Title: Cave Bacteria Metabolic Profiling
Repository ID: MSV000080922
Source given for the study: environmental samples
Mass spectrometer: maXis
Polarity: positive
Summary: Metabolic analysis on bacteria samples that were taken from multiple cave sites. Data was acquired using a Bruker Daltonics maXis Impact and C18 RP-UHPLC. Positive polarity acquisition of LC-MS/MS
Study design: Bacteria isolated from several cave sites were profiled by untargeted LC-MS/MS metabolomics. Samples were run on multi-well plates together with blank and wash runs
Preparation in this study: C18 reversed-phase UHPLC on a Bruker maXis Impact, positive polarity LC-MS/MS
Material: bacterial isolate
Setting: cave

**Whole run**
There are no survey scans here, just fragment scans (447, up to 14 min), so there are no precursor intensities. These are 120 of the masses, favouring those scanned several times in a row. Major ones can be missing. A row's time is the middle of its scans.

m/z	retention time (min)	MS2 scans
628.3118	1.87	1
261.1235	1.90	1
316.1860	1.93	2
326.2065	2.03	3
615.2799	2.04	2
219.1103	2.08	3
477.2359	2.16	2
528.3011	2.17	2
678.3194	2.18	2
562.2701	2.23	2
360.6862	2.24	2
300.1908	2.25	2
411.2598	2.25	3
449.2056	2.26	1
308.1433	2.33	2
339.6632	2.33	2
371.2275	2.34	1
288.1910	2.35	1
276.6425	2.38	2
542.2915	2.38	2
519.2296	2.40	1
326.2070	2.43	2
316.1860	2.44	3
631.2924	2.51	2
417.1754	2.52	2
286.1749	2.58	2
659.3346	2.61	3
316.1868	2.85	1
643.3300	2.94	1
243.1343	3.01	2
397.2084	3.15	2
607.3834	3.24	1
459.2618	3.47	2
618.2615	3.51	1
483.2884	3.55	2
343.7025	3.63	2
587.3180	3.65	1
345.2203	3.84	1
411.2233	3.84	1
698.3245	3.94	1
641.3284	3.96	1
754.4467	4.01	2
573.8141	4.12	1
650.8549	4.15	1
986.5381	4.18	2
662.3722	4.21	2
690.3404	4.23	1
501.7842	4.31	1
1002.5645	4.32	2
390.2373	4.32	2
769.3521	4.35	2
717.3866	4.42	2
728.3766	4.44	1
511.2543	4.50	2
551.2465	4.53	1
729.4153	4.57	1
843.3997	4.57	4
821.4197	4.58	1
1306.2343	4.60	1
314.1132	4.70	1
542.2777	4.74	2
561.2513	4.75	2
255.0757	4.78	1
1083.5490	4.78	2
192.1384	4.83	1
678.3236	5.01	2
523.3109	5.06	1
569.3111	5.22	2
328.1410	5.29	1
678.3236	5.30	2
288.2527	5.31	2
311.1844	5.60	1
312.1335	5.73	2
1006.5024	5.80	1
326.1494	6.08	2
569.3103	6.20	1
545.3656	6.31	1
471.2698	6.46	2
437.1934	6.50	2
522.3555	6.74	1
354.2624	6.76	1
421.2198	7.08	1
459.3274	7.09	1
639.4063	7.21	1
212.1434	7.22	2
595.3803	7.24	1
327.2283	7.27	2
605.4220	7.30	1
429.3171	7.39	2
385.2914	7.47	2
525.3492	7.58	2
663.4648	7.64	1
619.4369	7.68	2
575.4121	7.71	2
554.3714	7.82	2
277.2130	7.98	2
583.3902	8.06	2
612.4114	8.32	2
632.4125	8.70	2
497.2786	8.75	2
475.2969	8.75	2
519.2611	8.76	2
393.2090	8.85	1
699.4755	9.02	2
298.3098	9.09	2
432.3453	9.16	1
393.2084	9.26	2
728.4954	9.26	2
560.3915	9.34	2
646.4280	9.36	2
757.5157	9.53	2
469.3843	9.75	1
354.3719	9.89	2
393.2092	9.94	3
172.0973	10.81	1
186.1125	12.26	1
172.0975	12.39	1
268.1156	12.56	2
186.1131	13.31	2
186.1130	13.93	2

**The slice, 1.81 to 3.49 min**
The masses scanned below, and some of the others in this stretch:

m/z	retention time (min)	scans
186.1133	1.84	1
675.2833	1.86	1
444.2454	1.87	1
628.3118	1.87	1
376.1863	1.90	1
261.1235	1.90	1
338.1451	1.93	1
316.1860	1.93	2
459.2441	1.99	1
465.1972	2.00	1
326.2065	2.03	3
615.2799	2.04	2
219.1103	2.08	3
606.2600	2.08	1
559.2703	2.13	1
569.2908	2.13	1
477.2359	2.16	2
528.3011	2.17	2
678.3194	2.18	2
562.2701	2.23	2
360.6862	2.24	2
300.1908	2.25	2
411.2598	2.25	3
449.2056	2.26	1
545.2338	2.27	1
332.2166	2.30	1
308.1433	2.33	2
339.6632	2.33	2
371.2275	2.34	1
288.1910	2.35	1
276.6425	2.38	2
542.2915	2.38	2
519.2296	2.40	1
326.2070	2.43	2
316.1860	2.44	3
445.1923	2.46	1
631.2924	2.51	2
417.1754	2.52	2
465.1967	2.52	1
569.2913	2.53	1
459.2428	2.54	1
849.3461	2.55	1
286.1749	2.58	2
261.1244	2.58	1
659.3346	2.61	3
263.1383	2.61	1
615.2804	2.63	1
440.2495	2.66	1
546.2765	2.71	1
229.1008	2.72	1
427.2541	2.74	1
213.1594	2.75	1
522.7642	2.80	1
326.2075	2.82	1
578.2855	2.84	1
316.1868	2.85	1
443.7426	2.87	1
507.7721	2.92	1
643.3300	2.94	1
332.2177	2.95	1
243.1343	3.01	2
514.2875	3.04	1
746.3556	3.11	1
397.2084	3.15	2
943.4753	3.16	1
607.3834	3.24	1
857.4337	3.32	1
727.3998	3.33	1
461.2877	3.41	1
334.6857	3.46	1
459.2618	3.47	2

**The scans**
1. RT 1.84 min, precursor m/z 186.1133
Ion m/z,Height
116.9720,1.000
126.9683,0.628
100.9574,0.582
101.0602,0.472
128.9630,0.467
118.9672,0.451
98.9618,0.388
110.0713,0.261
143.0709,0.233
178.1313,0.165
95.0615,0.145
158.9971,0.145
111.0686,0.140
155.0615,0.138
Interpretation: Tentative composition C9H16NO3+. This scan alone may not settle the call. Some main peaks are unassigned, so the spectrum may be mixed.

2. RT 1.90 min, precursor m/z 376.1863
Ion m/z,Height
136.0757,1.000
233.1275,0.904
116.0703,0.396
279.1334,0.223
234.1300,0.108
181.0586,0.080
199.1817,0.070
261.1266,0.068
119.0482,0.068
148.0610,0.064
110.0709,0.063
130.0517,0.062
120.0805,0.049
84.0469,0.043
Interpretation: [M+H]+ of C19H25N3O5; a weak lead is Pro-Tyr-Pro, O=C(NC(Cc1ccc(O)cc1)C(=O)N1CCCC1C(=O)O)C1CCCN1 or something close to it.
Fragment ions: 110.0709: C5H8N3+; 116.0703: C5H10NO2+; 119.0482: C8H7O+; 120.0805: C8H10N+; 130.0517: C5H8NO3+; 136.0757: C8H10NO+; 148.0610: C5H10NO4+; 233.1275: C13H17N2O2+ (loss of C6H9NO3); 279.1334: C14H19N2O4+ (loss of C5H7NO)

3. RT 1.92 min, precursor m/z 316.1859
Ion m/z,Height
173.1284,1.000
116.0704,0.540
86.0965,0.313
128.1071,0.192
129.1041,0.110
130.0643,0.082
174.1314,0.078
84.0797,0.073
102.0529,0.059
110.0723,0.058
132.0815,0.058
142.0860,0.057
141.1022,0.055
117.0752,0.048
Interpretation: Tentative composition C14H26N3O5+.
Fragment ions: 84.0797: C5H10N+; 86.0965: C5H12N+; 110.0723: C5H8N3+; 116.0704: C5H10NO2+; 128.1071: C7H14NO+ (loss of C7H12N2O4); 129.1041: C6H13N2O+ (loss of C8H13NO4); 130.0643: C9H8N+; 132.0815: C9H10N+; 141.1022: C7H13N2O+ (loss of C7H13NO4); 142.0860: C7H12NO2+ (loss of C7H14N2O3); 173.1284: C8H17N2O2+ (loss of C6H9NO3)
Ranked candidates for C14H25N3O5 [M+H]+: Thr-Val-Pro, CC(C)C(NC(=O)C(N)C(C)O)C(=O)N1CCCC1C(=O)O: 18%; Ser-Ile-Pro, CCC(C)C(NC(=O)C(N)CO)C(=O)N1CCCC1C(=O)O: 11%; Ser-Leu-Pro, CC(C)CC(NC(=O)C(N)CO)C(=O)N1CCCC1C(=O)O: 7%; Leu-Ser-Pro, CC(C)CC(N)C(=O)NC(CO)C(=O)N1CCCC1C(=O)O: 5%; Ile-Ser-Pro, CCC(C)C(N)C(=O)NC(CO)C(=O)N1CCCC1C(=O)O: 3%; other: 56%

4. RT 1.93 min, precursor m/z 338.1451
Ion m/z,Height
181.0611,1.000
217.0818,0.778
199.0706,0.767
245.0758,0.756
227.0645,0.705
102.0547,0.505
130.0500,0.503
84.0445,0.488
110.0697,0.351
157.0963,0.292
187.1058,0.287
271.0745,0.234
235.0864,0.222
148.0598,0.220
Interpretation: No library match. No formula scored well. Small ions: 102.0547 C4H8NO2+.

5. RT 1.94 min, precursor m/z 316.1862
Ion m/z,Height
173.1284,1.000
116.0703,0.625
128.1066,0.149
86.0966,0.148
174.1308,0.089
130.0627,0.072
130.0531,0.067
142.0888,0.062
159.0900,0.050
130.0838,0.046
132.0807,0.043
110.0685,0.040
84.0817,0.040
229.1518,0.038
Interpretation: Ion C14H26N3O5+, likely [M+H]+ of C14H25N3O5; structure open.
Fragment ions: 86.0966: C5H12N+; 116.0703: C5H10NO2+; 128.1066: C7H14NO+ (loss of C7H12N2O4); 132.0807: C9H10N+; 159.0900: C10H11N2+; 173.1284: C8H17N2O2+ (loss of C6H9NO3)
Ranked candidates for C14H25N3O5 [M+H]+: Thr-Val-Pro, CC(C)C(NC(=O)C(N)C(C)O)C(=O)N1CCCC1C(=O)O: 13%; Ser-Ile-Pro, CCC(C)C(NC(=O)C(N)CO)C(=O)N1CCCC1C(=O)O: 8%; Ser-Leu-Pro, CC(C)CC(NC(=O)C(N)CO)C(=O)N1CCCC1C(=O)O: 4%; other: 75%

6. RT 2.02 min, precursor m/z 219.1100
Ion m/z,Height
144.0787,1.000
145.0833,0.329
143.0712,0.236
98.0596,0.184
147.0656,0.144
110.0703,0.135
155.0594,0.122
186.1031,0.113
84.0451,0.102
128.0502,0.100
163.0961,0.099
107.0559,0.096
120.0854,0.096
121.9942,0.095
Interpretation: Tentative composition C12H15N2O2+. This scan alone may not settle the call. Some main peaks are unassigned, so the spectrum may be mixed.

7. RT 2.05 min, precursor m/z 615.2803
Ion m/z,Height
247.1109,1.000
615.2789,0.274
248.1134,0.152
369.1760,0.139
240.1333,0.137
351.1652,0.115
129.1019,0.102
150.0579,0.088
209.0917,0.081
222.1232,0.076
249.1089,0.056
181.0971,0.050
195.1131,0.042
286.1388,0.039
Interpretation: Ion C26H43N6O9S+, likely [M+H]+ of C26H42N6O9S; structure open. Likely class: Polypeptides.
Fragment ions: 129.1019: C6H13N2O+; 150.0579: C5H12NO2S+; 181.0971: C9H13N2O2+; 195.1131: C10H15N2O2+; 209.0917: C10H13N2O3+; 222.1232: C11H16N3O2+; 615.2789: C26H43N6O9S+ precursor
Ranked candidates for C26H42N6O9S [M+H]+: CSCCC(NC(=O)C1CCCN1C(=O)C(CCC(=O)O)NC(=O)C(CCCCN)NC(=O)C1CCC(=O)N1)C(=O)O (in silico): 23%; other: 77%

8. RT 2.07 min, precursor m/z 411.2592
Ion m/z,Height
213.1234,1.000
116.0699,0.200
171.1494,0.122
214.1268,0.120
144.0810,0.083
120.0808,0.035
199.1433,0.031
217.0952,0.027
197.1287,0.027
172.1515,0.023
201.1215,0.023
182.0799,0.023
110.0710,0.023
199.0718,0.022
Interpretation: Likely CC(C)C(N)C(=O)NC(C(=O)N1CCCC1C(=O)N1CCCC1C(=O)O)C(C)C or a close isomer (C20H34N4O5, [M+H]+).
Fragment ions: 116.0699: C5H10NO2+; 144.0810: C10H10N+; 171.1494: C9H19N2O+; 213.1234: C10H17N2O3+ (loss of C10H18N2O2)

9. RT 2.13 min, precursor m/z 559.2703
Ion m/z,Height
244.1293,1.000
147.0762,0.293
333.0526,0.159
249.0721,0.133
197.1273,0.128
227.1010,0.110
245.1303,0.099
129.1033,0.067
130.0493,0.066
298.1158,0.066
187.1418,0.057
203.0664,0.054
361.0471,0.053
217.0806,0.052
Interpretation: Ion C23H39N6O10+, likely [M+H]+ of C23H38N6O10; structure open. Likely class: Polypeptides.
Fragment ions: 129.1033: C6H13N2O+; 130.0493: C5H8NO3+; 147.0762: C5H11N2O3+; 244.1293: C10H18N3O4+

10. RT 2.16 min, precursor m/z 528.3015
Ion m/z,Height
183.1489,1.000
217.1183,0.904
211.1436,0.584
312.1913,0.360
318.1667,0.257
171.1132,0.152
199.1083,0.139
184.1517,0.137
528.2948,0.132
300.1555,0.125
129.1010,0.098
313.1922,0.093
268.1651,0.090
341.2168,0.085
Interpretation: Ion C24H42N5O8+, likely [M+H]+ of C24H41N5O8; structure open.
Fragment ions: 171.1132: C8H15N2O2+; 183.1489: C10H19N2O+; 199.1083: C9H15N2O3+; 211.1436: C11H19N2O2+; 217.1183: C9H17N2O4+; 268.1651: C13H22N3O3+; 300.1555: C13H22N3O5+
Ranked candidates for C24H41N5O8 [M+H]+: CC(C)CC(NC(=O)C1CCCN1)C(=O)NC(C(=O)N1CCCC1C(=O)NC(C(=O)O)C(C)O)C(C)O (in silico): 13%; CCC(C)C(NC(=O)C1CCCN1)C(=O)NC(C(=O)N1CCCC1C(=O)NC(C(=O)O)C(C)O)C(C)O (in silico): 5%; other: 82%

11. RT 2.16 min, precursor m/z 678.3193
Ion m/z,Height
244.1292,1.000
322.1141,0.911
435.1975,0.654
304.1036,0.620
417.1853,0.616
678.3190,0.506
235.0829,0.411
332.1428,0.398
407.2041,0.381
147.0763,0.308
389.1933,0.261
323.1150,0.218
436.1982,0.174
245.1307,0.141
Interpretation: Tentative composition C29H44N9O10+.
Fragment ions: 147.0763: C5H11N2O3+; 678.3190: C29H44N9O10+ precursor

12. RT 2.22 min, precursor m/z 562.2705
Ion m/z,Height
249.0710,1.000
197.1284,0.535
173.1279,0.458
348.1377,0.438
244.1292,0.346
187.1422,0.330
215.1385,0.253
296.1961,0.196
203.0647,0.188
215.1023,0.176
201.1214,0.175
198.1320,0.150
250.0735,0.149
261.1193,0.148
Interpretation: Ion C23H40N5O11+, likely [M+H]+ of C23H39N5O11; structure open.
Fragment ions: 173.1279: C8H17N2O2+; 197.1284: C10H17N2O2+; 215.1023: C9H15N2O4+; 215.1385: C10H19N2O3+; 244.1292: C10H18N3O4+; 261.1193: C9H17N4O5+

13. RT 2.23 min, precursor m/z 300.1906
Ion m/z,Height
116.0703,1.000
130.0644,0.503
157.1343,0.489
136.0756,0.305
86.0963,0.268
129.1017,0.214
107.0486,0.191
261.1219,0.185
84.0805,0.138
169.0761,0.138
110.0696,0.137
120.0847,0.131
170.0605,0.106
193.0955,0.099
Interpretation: Tentative composition C14H26N3O4+. This scan alone may not settle the call.
Fragment ions: 84.0805: C5H10N+; 86.0963: C5H12N+; 107.0486: C7H7O+ (loss of C7H19N3O3); 110.0696: C5H8N3+ (loss of C9H18O4); 116.0703: C5H10NO2+ (loss of C9H16N2O2); 129.1017: C6H13N2O+ (loss of C8H13NO3); 130.0644: C9H8N+; 136.0756: C8H10NO+ (loss of C6H16N2O3); 157.1343: C8H17N2O+ (loss of C6H9NO3); 169.0761: C11H9N2+
Ranked candidates for C14H25N3O4 [M+H]+: Ala-Pro-Ile, CCC(C)C(NC(=O)C1CCCN1C(=O)C(C)N)C(=O)O: 13%; Ala-Pro-Leu, CC(C)CC(NC(=O)C1CCCN1C(=O)C(C)N)C(=O)O: 4%; other: 83%

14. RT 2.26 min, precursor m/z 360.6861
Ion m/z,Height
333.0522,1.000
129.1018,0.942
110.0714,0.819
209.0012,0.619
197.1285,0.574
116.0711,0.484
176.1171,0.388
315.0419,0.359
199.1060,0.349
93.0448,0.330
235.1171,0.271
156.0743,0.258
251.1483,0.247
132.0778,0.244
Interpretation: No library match. No formula scored well. Small ions: 116.0711 C5H10NO2+.

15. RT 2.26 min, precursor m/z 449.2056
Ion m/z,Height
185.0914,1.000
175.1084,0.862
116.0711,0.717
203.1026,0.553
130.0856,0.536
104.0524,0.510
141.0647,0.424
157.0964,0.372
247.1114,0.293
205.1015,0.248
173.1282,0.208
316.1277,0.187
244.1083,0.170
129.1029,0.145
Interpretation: [M+H]+ of C18H32N4O7S; a weak lead is CSCCC(NC(=O)C(NC(=O)C(N)C(C)O)C(C)O)C(=O)N1CCCC1C(=O)O or something close to it.
Fragment ions: 104.0524: C4H10NS+; 116.0711: C5H10NO2+; 129.1029: C6H13N2O+; 130.0856: C6H12NO2+; 141.0647: C6H9N2O2+; 157.0964: C7H13N2O2+; 173.1282: C8H17N2O2+; 175.1084: C7H15N2O3+; 185.0914: C8H13N2O3+; 203.1026: C8H15N2O4+; 244.1083: C13H14N3O2+; 247.1114: C10H19N2O3S+; 316.1277: C16H18N3O4+

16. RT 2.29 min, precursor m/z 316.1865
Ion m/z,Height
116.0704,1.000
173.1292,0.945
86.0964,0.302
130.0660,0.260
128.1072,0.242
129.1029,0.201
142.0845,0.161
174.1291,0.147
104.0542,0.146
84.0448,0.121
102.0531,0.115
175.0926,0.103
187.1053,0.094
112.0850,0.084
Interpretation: Ion C14H26N3O5+, likely [M+H]+ of C14H25N3O5; structure open.
Fragment ions: 84.0448: C4H6NO+; 86.0964: C5H12N+; 116.0704: C5H10NO2+; 128.1072: C7H14NO+ (loss of C7H12N2O4); 129.1029: C6H13N2O+ (loss of C8H13NO4); 130.0660: C9H8N+; 142.0845: C7H12NO2+ (loss of C7H14N2O3); 173.1292: C8H17N2O2+ (loss of C6H9NO3); 174.1291: C12H16N+
Ranked candidates for C14H25N3O5 [M+H]+: Ser-Ile-Pro, CCC(C)C(NC(=O)C(N)CO)C(=O)N1CCCC1C(=O)O: 6%; Thr-Val-Pro, CC(C)C(NC(=O)C(N)C(C)O)C(=O)N1CCCC1C(=O)O: 5%; Ser-Leu-Pro, CC(C)CC(NC(=O)C(N)CO)C(=O)N1CCCC1C(=O)O: 4%; Ile-Ser-Pro, CCC(C)C(N)C(=O)NC(CO)C(=O)N1CCCC1C(=O)O: 3%; other: 82%

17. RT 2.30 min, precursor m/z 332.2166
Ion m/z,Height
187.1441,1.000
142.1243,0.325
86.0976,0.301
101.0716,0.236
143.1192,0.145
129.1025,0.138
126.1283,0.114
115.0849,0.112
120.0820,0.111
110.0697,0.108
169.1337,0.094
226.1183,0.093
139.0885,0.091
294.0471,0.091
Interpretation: Ion C15H30N3O5+, likely [M+H]+ of C15H29N3O5; structure open. This scan alone may not settle the call.
Fragment ions: 86.0976: C5H12N+; 101.0716: C4H9N2O+; 110.0697: C5H8N3+; 115.0849: C5H11N2O+; 120.0820: C8H10N+; 126.1283: C8H16N+; 129.1025: C6H13N2O+; 139.0885: C7H11N2O+ (loss of C8H19NO4); 142.1243: C8H16NO+ (loss of C7H14N2O4); 143.1192: C7H15N2O+ (loss of C8H15NO4); 169.1337: C9H17N2O+ (loss of C6H13NO4); 187.1441: C9H19N2O2+ (loss of C6H11NO3)
Ranked candidates for C15H29N3O5 [M+H]+: Leu-Thr-Val, CC(C)CC(N)C(=O)NC(C(=O)NC(C(=O)O)C(C)C)C(C)O: 6%; Ile-Thr-Val, CCC(C)C(N)C(=O)NC(C(=O)NC(C(=O)O)C(C)C)C(C)O: 4%; other: 90%

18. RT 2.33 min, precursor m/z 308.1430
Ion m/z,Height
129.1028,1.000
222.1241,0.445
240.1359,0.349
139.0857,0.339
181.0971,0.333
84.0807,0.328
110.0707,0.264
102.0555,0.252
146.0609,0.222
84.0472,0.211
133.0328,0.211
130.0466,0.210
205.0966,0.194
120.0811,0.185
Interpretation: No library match. No formula scored well. Small ions: 102.0555 C4H8NO2+, 84.0807 C5H10N+. Commonly read as 84.0807 (lysine or pipecolate immonium), though other structures fit.

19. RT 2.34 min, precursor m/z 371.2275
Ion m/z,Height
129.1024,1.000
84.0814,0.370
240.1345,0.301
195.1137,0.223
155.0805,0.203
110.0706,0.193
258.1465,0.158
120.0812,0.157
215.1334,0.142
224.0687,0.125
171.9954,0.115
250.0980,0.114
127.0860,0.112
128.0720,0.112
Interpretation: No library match. No formula scored well. Small ions: 84.0814 C5H10N+. Commonly read as 84.0814 (lysine or pipecolate immonium), though other structures fit.

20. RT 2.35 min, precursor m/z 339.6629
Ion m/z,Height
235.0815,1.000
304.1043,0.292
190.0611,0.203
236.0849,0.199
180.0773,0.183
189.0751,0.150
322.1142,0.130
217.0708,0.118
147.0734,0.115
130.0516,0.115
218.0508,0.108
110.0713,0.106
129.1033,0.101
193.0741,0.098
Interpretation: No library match. No formula scored well.

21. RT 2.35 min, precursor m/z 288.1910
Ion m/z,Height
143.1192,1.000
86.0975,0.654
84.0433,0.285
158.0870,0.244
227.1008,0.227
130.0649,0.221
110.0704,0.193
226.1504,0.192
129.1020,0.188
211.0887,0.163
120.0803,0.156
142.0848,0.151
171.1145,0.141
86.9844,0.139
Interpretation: Ion C13H26N3O4+, likely [M+H]+ of C13H25N3O4; structure open. This scan alone may not settle the call.
Fragment ions: 84.0433: C4H6NO+; 86.0975: C5H12N+; 110.0704: C5H8N3+ (loss of C8H18O4); 120.0803: C8H10N+; 129.1020: C6H13N2O+ (loss of C7H13NO3); 130.0649: C9H8N+; 142.0848: C7H12NO2+ (loss of C6H14N2O2); 143.1192: C7H15N2O+ (loss of C6H11NO3); 171.1145: C8H15N2O2+ (loss of C5H11NO2)
Ranked candidates for C13H25N3O4 [M+H]+: Ile-Gly-Val, CCC(C)C(N)C(=O)NCC(=O)NC(C(=O)O)C(C)C: 13%; other: 87%

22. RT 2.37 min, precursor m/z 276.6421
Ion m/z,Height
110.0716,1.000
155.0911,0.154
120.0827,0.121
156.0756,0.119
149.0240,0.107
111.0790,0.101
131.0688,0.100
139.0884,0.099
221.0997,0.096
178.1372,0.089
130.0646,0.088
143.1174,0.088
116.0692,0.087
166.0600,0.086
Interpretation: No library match. No formula scored well.

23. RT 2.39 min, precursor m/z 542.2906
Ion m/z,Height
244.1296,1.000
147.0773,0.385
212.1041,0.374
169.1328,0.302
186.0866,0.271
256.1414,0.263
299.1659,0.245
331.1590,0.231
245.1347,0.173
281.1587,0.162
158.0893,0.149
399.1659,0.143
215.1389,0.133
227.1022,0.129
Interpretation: Ion C23H40N7O8+, likely [M+H]+ of C23H39N7O8; structure open. Likely class: Polypeptides. This scan alone may not settle the call.
Fragment ions: 147.0773: C5H11N2O3+; 169.1328: C9H17N2O+; 186.0866: C7H12N3O3+; 212.1041: C9H14N3O3+; 215.1389: C10H19N2O3+
Ranked candidates for C23H39N7O8 [M+H]+: CC(C)CC(NC(=O)CNC(=O)C(N)CCC(N)=O)C(=O)N1CCCC1C(=O)NC(CCC(N)=O)C(=O)O (in silico): 8%; CCC(C)C(NC(=O)CNC(=O)C(N)CCC(N)=O)C(=O)N1CCCC1C(=O)NC(CCC(N)=O)C(=O)O (in silico): 3%; other: 89%

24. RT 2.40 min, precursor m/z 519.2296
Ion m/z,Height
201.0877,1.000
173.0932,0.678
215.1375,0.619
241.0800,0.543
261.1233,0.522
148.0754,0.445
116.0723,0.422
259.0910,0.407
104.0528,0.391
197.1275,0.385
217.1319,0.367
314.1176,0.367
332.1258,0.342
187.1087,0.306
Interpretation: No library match. No formula scored well. Small ions: 116.0723 C5H10NO2+.

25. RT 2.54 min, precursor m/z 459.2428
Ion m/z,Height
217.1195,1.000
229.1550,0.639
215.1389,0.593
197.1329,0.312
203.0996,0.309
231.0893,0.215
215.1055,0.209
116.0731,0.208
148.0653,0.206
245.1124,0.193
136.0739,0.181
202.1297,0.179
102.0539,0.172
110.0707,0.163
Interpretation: Ion C20H35N4O8+, likely [M+H]+ of C20H34N4O8; structure open. Likely class: Polypeptides. This scan alone may not settle the call.
Fragment ions: 102.0539: C4H8NO2+; 110.0707: C5H8N3+; 197.1329: C15H17+; 215.1055: C14H15O2+; 215.1389: C10H19N2O3+; 217.1195: C9H17N2O4+; 229.1550: C11H21N2O3+; 245.1124: C10H17N2O5+
Ranked candidates for C20H34N4O8 [M+H]+: CCC(C)C(NC(=O)C(N)CCC(=O)O)C(=O)N1CCCC1C(=O)NC(C(=O)O)C(C)O (in silico): 7%; CC(C)CC(NC(=O)C(N)CCC(=O)O)C(=O)N1CCCC1C(=O)NC(C(=O)O)C(C)O (in silico): 5%; other: 88%

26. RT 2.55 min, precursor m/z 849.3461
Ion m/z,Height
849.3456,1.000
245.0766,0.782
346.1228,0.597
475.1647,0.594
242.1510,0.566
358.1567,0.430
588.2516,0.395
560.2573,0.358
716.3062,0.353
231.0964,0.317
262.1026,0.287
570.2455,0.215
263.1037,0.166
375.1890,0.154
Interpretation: Tentative composition C33H53N8O18+.
Fragment ions: 242.1510: C11H20N3O3+; 849.3456: C33H53N8O18+ precursor

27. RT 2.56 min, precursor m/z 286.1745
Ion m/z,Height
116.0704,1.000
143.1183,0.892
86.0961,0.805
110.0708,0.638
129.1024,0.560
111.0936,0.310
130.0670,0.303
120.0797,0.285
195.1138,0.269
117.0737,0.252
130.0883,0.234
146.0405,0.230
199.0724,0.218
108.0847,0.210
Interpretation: Ion C13H24N3O4+, likely [M+H]+ of C13H23N3O4; structure open. This scan alone may not settle the call.
Fragment ions: 86.0961: C5H12N+; 110.0708: C5H8N3+ (loss of C8H16O4); 111.0936: C6H11N2+ (loss of C7H13NO4); 116.0704: C5H10NO2+ (loss of C8H14N2O2); 120.0797: C8H10N+ (loss of C5H14N2O4); 129.1024: C6H13N2O+ (loss of C7H11NO3); 130.0670: C9H8N+; 143.1183: C7H15N2O+ (loss of C6H9NO3); 195.1138: C10H15N2O2+ (loss of C3H9NO2); 199.0724: C8H11N2O4+ (loss of C5H13N)
Ranked candidates for C13H23N3O4 [M+H]+: Gly-Leu-Pro, CC(C)CC(NC(=O)CN)C(=O)N1CCCC1C(=O)O: 10%; CC(C)CC(N)C(=O)NCC(=O)N1CCCC1C(=O)O: 8%; Gly-Ile-Pro, CCC(C)C(NC(=O)CN)C(=O)N1CCCC1C(=O)O: 8%; Val-Ala-Pro, CC(NC(=O)C(N)C(C)C)C(=O)N1CCCC1C(=O)O: 6%; Ala-Val-Pro, CC(N)C(=O)NC(C(=O)N1CCCC1C(=O)O)C(C)C: 5%; other: 63%

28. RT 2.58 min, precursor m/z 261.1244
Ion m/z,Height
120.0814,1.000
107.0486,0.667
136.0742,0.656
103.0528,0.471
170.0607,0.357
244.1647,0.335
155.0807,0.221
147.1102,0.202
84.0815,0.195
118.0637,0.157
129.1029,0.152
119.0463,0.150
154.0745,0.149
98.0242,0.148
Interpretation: Likely cyclo(tyrosyl-prolyl), O=C1NC(Cc2ccc(O)cc2)C(=O)N2CCCC12 or a close isomer (C14H16N2O3, [M+H]+). Likely class: Carboxylic acids and derivatives. This scan alone may not settle the call.
Fragment ions: 84.0815: C5H10N+ (loss of C9H7NO3); 98.0242: C4H4NO2+ (loss of C10H13NO); 103.0528: C8H7+ (loss of C6H10N2O3); 107.0486: C7H7O+ (loss of C7H10N2O2); 118.0637: C8H8N+ (loss of C6H9NO3); 119.0463: C3H7N2O3+ (loss of C11H10); 120.0814: C8H10N+ (loss of C6H7NO3); 129.1029: C6H13N2O+ (loss of C8H4O2); 136.0742: C8H10NO+ (loss of C6H7NO2); 155.0807: C7H11N2O2+ (loss of C7H6O); 170.0607: C11H8NO+ (loss of C3H9NO2)

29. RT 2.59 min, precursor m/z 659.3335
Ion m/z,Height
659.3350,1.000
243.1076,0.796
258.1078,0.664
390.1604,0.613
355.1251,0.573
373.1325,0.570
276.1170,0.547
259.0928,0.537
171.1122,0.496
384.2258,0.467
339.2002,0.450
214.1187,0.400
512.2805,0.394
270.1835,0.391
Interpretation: Ion C27H47N8O11+, likely [M+H]+ of C27H46N8O11; structure open.
Fragment ions: 214.1187: C9H16N3O3+; 659.3350: C27H47N8O11+ precursor
Ranked candidates for C27H46N8O11 [M+H]+: CCC(C)C(N)C(=O)NCC(=O)NC(C(=O)NC(CC(N)=O)C(=O)NC(CCC(N)=O)C(=O)NC(CCC(=O)O)C(=O)O)C(C)C (in silico): 16%; other: 84%

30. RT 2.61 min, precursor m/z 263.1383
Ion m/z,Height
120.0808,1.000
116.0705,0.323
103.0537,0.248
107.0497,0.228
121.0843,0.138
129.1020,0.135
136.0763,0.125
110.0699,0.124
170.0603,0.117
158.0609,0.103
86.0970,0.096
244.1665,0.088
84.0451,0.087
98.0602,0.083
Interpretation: Ion C14H19N2O3+, likely [M+H]+ of C14H18N2O3; structure open.
Fragment ions: 84.0451: C4H6NO+ (loss of C10H13NO2); 86.0970: C5H12N+ (loss of C9H7NO3); 98.0602: C5H8NO+ (loss of C9H11NO2); 103.0537: C8H7+ (loss of C6H12N2O3); 107.0497: C7H7O+ (loss of C7H12N2O2); 116.0705: C5H10NO2+ (loss of C9H9NO); 120.0808: C8H10N+ (loss of C6H9NO3); 129.1020: C6H13N2O+ (loss of C8H6O2); 136.0763: C8H10NO+ (loss of C6H9NO2); 158.0609: C10H8NO+ (loss of C4H11NO2); 170.0603: C11H8NO+

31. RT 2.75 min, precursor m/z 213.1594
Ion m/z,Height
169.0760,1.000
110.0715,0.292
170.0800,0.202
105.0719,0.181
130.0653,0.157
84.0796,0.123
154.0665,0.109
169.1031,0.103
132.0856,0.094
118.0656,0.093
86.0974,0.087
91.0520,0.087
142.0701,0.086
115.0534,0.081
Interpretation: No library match. No formula scored well. Small ions: 86.0974 C5H12N+, 84.0796 C5H10N+.

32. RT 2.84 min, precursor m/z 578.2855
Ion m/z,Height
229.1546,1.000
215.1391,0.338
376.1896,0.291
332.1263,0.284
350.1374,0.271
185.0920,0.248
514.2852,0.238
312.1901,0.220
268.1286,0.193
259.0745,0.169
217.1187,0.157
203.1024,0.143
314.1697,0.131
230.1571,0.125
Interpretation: Ion C24H44N5O9S+, likely [M+H]+ of C24H43N5O9S; structure open.
Fragment ions: 185.0920: C8H13N2O3+; 203.1024: C8H15N2O4+; 215.1391: C10H19N2O3+; 217.1187: C9H17N2O4+; 229.1546: C11H21N2O3+

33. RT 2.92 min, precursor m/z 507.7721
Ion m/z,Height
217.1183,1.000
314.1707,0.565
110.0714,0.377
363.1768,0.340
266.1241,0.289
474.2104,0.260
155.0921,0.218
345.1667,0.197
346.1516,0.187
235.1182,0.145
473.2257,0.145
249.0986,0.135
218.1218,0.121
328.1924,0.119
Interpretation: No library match. No formula scored well.

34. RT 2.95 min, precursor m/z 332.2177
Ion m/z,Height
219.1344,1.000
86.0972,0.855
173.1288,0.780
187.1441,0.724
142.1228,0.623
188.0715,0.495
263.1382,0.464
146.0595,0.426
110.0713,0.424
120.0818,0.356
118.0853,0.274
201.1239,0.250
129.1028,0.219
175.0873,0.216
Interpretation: Tentative composition C15H30N3O5+.
Fragment ions: 86.0972: C5H12N+; 110.0713: C5H8N3+; 118.0853: C5H12NO2+; 120.0818: C8H10N+; 129.1028: C6H13N2O+; 142.1228: C8H16NO+ (loss of C7H14N2O4); 146.0595: C9H8NO+; 173.1288: C8H17N2O2+ (loss of C7H13NO3); 175.0873: C10H11N2O+; 187.1441: C9H19N2O2+ (loss of C6H11NO3); 201.1239: C9H17N2O3+ (loss of C6H13NO2); 219.1344: C9H19N2O4+ (loss of C6H11NO)
Ranked candidates for C15H29N3O5 [M+H]+: Leu-Thr-Val, CC(C)CC(N)C(=O)NC(C(=O)NC(C(=O)O)C(C)C)C(C)O: 8%; Ile-Ser-Ile, CCC(C)C(N)C(=O)NC(CO)C(=O)NC(C(=O)O)C(C)CC: 6%; Ile-Thr-Val, CCC(C)C(N)C(=O)NC(C(=O)NC(C(=O)O)C(C)C)C(C)O: 5%; CCC(C)C(N)C(=O)NC(CCO)C(=O)NC(C(=O)O)C(C)C (in silico): 5%; other: 76%

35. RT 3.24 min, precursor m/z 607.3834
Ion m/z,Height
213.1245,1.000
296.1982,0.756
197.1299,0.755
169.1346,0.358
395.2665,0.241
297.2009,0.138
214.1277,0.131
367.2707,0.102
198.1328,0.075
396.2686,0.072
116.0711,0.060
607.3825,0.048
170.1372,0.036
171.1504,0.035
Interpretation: [M+H]+ of C30H50N6O7; a weak lead is CC(C)C(NC(=O)C1CCCN1)C(=O)NC(C(=O)NC(C(=O)N1CCCC1C(=O)N1CCCC1C(=O)O)C(C)C)C(C)C or something close to it.
Fragment ions: 116.0711: C5H10NO2+; 169.1346: C9H17N2O+; 197.1299: C10H17N2O2+; 213.1245: C10H17N2O3+; 607.3825: C30H51N6O7+ precursor

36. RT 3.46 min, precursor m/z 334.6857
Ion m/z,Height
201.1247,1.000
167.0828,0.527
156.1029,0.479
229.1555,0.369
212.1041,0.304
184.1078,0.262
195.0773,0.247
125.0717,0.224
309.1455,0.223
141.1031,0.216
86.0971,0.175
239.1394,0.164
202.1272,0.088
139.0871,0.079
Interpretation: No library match. No formula scored well. Small ions: 86.0971 C5H12N+. Commonly read as 86.0971 (leucine or isoleucine immonium), though other structures fit.

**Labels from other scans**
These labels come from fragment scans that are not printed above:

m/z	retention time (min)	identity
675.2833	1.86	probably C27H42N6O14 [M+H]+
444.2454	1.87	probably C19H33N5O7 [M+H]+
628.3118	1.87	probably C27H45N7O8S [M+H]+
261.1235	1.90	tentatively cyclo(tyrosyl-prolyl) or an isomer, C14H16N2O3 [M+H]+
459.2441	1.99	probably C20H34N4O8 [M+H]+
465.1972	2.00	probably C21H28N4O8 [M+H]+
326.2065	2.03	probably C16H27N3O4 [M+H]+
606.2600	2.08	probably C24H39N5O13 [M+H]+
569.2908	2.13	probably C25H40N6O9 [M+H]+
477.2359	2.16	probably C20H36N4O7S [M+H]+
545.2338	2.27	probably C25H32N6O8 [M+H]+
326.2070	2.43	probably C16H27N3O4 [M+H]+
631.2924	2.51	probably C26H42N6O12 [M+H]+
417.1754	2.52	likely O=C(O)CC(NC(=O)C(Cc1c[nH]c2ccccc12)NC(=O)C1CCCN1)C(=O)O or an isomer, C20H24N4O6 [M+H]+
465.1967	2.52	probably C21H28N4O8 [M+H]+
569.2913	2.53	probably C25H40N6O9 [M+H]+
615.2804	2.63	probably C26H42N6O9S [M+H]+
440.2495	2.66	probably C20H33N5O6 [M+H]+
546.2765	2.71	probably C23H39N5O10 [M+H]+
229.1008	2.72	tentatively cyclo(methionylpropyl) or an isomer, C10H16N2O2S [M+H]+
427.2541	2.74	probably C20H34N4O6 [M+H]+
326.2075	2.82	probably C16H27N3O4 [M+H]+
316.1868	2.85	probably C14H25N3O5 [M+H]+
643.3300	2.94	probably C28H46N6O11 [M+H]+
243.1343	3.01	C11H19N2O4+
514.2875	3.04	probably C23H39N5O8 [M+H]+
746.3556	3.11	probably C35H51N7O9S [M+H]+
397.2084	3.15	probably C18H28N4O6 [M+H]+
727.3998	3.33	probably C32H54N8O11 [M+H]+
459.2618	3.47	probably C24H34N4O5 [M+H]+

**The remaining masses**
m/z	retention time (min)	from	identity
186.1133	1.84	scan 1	tentatively C9H16NO3+ (the spectrum may be mixed)
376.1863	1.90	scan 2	tentatively Pro-Tyr-Pro or an isomer, C19H25N3O5 [M+H]+
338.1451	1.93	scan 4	unassigned
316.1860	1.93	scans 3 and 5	probably C14H25N3O5 [M+H]+
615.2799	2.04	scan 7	probably C26H42N6O9S [M+H]+
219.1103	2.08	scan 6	tentatively C12H15N2O2+ (the spectrum may be mixed)
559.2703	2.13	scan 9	probably C23H38N6O10 [M+H]+
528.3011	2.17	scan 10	probably C24H41N5O8 [M+H]+
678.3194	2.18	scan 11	tentatively C29H44N9O10+
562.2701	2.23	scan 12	probably C23H39N5O11 [M+H]+
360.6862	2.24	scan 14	unassigned
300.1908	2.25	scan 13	tentatively C14H26N3O4+
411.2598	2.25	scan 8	likely CC(C)C(N)C(=O)NC(C(=O)N1CCCC1C(=O)N1CCCC1C(=O)O)C(C)C or an isomer, C20H34N4O5 [M+H]+
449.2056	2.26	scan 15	tentatively CSCCC(NC(=O)C(NC(=O)C(N)C(C)O)C(C)O)C(=O)N1CCCC1C(=O)O or an isomer, C18H32N4O7S [M+H]+
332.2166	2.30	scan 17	probably C15H29N3O5 [M+H]+
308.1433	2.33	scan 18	unassigned
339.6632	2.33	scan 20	unassigned
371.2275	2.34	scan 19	unassigned
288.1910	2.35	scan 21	probably C13H25N3O4 [M+H]+
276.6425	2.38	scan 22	unassigned
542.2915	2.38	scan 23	probably C23H39N7O8 [M+H]+
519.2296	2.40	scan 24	unassigned
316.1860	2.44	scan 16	probably C14H25N3O5 [M+H]+
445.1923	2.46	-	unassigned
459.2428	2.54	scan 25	probably C20H34N4O8 [M+H]+
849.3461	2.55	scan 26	tentatively C33H53N8O18+
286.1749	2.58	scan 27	probably C13H23N3O4 [M+H]+
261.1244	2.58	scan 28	likely cyclo(tyrosyl-prolyl) or an isomer, C14H16N2O3 [M+H]+
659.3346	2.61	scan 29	probably C27H46N8O11 [M+H]+
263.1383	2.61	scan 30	probably C14H18N2O3 [M+H]+
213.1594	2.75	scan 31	unassigned
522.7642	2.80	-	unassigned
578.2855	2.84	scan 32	probably C24H43N5O9S [M+H]+
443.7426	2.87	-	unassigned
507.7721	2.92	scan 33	unassigned
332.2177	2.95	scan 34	tentatively C15H30N3O5+
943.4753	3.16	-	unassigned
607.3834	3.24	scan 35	tentatively CC(C)C(NC(=O)C1CCCN1)C(=O)NC(C(=O)NC(C(=O)N1CCCC1C(=O)N1CCCC1C(=O)O)C(C)C)C(C)C or an isomer, C30H50N6O7 [M+H]+
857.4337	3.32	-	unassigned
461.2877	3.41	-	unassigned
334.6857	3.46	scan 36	unassigned